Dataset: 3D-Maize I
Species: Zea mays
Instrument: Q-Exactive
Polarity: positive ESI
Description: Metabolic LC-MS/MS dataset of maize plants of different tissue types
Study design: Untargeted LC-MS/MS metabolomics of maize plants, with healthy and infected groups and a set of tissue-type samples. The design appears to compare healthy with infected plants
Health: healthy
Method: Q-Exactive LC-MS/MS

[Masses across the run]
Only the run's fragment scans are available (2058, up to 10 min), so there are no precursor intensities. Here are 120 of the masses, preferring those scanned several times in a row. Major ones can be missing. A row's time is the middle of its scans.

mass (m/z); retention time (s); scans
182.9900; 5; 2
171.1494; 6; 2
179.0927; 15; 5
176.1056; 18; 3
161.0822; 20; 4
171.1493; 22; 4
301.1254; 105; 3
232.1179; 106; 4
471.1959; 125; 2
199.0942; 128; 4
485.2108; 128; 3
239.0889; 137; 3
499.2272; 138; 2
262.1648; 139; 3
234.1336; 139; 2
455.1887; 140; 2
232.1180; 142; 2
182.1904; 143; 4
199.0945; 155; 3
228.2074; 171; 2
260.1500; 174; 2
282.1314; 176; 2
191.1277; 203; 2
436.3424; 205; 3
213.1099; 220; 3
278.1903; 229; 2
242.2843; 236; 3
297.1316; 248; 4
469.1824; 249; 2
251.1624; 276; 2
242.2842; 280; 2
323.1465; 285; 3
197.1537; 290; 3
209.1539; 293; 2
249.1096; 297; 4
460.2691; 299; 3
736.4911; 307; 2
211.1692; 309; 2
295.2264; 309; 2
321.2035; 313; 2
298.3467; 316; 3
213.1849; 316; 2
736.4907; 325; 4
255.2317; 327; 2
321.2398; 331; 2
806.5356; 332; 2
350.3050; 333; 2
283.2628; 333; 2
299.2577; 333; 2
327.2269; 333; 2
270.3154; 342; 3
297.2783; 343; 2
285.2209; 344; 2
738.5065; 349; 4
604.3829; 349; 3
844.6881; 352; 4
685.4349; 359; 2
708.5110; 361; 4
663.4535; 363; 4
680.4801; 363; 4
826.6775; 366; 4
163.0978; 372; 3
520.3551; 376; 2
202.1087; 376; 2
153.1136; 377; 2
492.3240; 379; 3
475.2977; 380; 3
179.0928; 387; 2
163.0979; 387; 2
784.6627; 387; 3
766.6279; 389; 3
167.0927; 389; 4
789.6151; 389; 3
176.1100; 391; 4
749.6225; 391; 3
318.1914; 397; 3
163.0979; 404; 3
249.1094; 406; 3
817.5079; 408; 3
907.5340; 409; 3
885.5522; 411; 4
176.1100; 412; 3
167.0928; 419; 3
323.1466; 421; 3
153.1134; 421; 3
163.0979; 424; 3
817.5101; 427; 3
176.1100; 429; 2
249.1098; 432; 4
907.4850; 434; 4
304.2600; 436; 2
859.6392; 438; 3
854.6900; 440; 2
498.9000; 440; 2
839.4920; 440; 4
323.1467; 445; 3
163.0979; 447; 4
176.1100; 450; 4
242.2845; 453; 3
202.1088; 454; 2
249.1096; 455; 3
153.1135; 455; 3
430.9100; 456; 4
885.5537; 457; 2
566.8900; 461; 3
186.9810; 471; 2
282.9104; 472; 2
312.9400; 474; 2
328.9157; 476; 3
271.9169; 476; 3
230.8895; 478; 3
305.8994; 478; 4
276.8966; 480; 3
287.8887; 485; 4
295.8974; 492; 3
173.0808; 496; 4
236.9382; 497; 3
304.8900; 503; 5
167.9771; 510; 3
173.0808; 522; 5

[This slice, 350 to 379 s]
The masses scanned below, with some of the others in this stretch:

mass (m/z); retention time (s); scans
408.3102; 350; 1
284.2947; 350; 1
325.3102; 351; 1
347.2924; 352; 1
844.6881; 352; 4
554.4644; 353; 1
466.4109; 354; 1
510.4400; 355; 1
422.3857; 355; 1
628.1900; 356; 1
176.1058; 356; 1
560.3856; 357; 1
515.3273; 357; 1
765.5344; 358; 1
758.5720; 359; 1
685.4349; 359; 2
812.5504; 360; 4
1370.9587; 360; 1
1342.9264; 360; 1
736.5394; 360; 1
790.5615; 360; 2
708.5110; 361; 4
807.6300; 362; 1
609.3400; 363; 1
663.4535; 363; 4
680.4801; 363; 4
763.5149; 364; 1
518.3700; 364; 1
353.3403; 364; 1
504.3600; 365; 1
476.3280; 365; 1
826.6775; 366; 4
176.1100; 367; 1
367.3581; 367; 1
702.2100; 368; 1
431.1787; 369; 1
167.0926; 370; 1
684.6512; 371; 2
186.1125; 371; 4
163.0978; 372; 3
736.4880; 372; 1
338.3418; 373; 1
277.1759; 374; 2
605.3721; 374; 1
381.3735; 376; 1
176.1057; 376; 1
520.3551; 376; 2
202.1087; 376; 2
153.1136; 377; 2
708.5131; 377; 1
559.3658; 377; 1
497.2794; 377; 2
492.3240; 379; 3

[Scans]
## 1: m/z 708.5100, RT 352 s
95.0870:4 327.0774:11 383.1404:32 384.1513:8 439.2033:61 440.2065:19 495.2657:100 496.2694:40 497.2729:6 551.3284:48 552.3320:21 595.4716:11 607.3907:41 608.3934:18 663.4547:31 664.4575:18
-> Losses from the precursor: C2H7N to 663.4547. Tentative formulas, best first: C46H66N3O3+, score 0.14.

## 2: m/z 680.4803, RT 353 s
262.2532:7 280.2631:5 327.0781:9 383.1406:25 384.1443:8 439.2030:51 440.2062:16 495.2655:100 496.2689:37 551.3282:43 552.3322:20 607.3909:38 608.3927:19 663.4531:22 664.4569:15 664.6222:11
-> The ion is C42H67NO4P+.

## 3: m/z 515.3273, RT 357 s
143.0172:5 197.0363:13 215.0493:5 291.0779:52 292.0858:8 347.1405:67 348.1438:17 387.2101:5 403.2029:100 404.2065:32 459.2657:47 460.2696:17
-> Ion C31H48O4P+, likely [M+H]+ of C31H47O4P; structure open.

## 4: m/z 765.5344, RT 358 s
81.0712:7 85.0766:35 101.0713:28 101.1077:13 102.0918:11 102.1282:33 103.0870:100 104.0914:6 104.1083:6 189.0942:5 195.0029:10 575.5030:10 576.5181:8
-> Small ions: 103.0870 C4H11N2O+, 102.1282 C6H16N+, 102.0918 C5H12NO+, 101.1077 C5H13N2+, 101.0713 C4H9N2O+, 85.0766 C4H9N2+.

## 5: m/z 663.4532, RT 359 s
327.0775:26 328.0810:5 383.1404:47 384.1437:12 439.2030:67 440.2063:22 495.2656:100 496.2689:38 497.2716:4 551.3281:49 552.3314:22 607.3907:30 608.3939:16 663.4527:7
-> The ion is C42H64O4P+.

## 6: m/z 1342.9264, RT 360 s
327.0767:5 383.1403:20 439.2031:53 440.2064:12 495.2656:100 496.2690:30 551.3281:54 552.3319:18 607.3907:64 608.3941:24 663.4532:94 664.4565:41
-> Ion formula probably C84H130NO8P2+. Another ion of the same compound would help confirm this. Some main peaks are unassigned, so the spectrum may be mixed.

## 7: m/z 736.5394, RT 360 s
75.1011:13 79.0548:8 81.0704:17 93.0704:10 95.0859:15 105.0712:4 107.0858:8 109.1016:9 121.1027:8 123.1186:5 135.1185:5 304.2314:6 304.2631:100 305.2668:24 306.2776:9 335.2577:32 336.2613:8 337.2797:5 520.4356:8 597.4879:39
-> Small ions: 109.1016 C8H13+, 107.0858 C8H11+, 95.0859 C7H11+, 93.0704 C7H9+, 81.0704 C6H9+, 79.0548 C6H7+.

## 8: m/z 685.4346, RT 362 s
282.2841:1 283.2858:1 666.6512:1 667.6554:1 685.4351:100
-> The ion is C42H63NaO4P+. Another ion of the same compound would help confirm this.

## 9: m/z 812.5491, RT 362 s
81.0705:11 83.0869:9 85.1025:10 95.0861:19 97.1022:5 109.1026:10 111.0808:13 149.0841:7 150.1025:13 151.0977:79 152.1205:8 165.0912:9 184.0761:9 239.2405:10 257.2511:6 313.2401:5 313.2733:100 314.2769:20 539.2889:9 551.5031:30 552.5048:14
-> Small ions: 111.0808 C7H11O+, 95.0861 C7H11+, 81.0705 C6H9+.

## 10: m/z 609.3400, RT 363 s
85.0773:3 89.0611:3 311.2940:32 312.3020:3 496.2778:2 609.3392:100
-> The ion is C34H50NaO8+. Another ion of the same compound would help confirm this.

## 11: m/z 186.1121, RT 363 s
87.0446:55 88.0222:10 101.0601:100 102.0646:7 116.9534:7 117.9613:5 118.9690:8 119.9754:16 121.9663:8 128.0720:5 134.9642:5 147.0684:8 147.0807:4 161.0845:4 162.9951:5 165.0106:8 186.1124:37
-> The ion is C9H16NO3+. This scan alone may not settle the call.
Fragment ions: 87.0446 C4H7O2+ (C5H9NO lost) | 101.0601 C5H9O2+ (C4H7NO lost) | 128.0720 C6H10NO2+ (C3H6O lost) | 186.1124 C9H16NO3+ precursor

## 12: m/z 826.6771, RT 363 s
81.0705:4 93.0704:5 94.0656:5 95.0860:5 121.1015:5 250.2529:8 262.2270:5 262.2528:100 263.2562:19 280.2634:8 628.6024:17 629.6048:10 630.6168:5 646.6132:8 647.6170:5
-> The ion is C48H92NO9+.

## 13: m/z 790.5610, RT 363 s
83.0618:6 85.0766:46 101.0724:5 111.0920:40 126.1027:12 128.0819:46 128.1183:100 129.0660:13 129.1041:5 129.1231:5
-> Ion formula probably C42H81NO10P+. This scan alone may not settle the call.

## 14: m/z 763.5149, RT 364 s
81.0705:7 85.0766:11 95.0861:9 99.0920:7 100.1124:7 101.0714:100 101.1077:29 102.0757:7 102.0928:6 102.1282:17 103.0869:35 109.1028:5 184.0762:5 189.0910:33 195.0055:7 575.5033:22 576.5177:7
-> Small ions: 103.0869 C4H11N2O+, 102.1282 C6H16N+, 101.1077 C5H13N2+, 101.0714 C4H9N2O+, 100.1124 C6H14N+, 99.0920 C5H11N2+, 95.0861 C7H11+, 85.0766 C4H9N2+, 81.0705 C6H9+.

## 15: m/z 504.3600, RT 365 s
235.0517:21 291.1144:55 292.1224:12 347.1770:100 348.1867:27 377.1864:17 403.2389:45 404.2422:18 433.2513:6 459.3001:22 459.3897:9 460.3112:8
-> Ion formula probably C32H46N3O2+. This scan alone may not settle the call.
Fragment ions: 291.1144 C18H15N2O2+ | 292.1224 C18H16N2O2+• | 347.1770 C22H23N2O2+ | 403.2389 C26H31N2O2+

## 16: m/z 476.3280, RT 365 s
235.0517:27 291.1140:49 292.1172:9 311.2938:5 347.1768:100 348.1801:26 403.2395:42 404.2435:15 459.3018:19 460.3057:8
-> Ion formula probably C28H47NO3P+.

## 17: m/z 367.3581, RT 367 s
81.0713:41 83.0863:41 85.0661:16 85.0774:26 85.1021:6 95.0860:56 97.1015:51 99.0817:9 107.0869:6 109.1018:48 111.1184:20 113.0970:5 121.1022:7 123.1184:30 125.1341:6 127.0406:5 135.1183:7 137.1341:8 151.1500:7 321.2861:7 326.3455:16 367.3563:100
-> Ion formula probably C24H47O2+. This scan alone may not settle the call.
Fragment ions: 83.0863 C6H11+ | 85.1021 C6H13+ | 95.0860 C7H11+ | 97.1015 C7H13+ | 99.0817 C6H11O+ | 109.1018 C8H13+ | 113.0970 C7H13O+ | 121.1022 C9H13+ | 367.3563 C24H47O2+ precursor

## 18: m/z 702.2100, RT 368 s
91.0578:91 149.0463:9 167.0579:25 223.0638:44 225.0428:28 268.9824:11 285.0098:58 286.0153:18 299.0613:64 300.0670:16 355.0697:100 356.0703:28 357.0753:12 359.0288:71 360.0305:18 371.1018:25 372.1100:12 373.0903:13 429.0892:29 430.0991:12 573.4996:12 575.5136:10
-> Reads as siloxane background ion.

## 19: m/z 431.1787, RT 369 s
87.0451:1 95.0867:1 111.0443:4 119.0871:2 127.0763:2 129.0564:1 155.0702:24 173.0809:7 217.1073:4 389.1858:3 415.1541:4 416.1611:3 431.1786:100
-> Small ions: 127.0763 C7H11O2+, 111.0443 C6H7O2+.

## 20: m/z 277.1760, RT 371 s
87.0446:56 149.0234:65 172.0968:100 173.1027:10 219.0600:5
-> Ion formula probably C12H25N2O5+.
Fragment ions: 87.0446 C4H7O2+ | 149.0234 C8H5O3+ | 172.0968 C8H14NO3+

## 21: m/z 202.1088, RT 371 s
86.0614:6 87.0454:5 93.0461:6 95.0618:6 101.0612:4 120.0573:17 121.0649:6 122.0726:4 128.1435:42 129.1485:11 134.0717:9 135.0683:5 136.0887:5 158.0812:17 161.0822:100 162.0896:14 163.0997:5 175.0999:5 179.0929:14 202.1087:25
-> The ion is C10H12N5+. This scan alone may not settle the call.
Fragment ions: 122.0726 C6H8N3+ (C4H4N2 lost) | 134.0717 C7H8N3+ (C3H4N2 lost) | 161.0822 C8H9N4+ (C2H3N lost) | 162.0896 C8H10N4+• | 202.1087 C10H12N5+ precursor

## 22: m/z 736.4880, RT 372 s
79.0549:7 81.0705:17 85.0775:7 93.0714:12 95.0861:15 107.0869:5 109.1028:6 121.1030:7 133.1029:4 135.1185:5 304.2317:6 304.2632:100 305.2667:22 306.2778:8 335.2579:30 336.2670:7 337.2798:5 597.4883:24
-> Ion formula probably C41H71NO8P+. This scan alone may not settle the call.

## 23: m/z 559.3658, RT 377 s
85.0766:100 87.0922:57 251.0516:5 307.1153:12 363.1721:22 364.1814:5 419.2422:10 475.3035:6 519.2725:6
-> Ion formula probably C32H52N2O4P+. Another ion of the same compound would help confirm this.
Fragment ions: 85.0766 C4H9N2+ | 87.0922 C4H11N2+ | 363.1721 C20H28O4P+

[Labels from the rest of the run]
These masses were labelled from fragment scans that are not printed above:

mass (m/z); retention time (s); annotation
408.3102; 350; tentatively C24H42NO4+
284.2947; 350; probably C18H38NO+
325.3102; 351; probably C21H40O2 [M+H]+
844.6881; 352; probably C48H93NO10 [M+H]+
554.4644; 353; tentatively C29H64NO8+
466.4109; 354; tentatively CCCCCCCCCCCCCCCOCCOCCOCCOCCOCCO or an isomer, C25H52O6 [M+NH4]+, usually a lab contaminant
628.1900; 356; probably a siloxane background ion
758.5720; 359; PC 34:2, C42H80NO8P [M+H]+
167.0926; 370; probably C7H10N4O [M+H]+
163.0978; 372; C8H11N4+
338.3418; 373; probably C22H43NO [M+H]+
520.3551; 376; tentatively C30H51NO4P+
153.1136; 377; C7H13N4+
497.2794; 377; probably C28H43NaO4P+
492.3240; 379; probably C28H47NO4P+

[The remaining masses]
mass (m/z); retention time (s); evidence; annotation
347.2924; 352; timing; probably [M+Na]+ of the molecule that gives 325.3102 (C21H40O2)
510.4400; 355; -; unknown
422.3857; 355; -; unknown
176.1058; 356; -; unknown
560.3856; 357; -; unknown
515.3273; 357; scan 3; probably C31H47O4P [M+H]+
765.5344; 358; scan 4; unknown
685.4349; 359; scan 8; probably C42H63NaO4P+
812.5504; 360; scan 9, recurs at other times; unknown (perhaps background, or a peak's tail)
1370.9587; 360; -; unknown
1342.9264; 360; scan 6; tentatively C84H130NO8P2+ (the spectrum may be mixed)
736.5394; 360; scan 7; unknown
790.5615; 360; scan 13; tentatively C42H81NO10P+
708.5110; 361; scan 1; unknown
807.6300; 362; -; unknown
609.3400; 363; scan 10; probably C34H50NaO8+
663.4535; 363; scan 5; probably C42H64O4P+
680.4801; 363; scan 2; probably C42H67NO4P+
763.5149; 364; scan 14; unknown
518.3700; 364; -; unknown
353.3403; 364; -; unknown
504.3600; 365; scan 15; tentatively C32H46N3O2+
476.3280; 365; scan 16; tentatively C28H47NO3P+
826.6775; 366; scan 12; probably C48H92NO9+
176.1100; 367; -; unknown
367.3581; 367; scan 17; tentatively C24H47O2+
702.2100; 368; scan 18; probably a siloxane background ion
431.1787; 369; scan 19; unknown
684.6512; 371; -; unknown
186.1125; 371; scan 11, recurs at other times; probably C9H16NO3+ (perhaps background, or a peak's tail)
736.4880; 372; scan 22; tentatively C41H71NO8P+
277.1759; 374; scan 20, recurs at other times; tentatively C12H25N2O5+ (perhaps background, or a peak's tail)
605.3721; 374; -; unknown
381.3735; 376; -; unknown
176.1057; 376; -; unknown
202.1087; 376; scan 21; probably C10H12N5+
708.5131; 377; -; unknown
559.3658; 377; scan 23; tentatively C32H52N2O4P+

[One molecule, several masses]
- At 351 s, 2 masses probably come from one molecule, C21H40O2: 325.3102 [M+H]+ and 347.2924 [M+Na]+.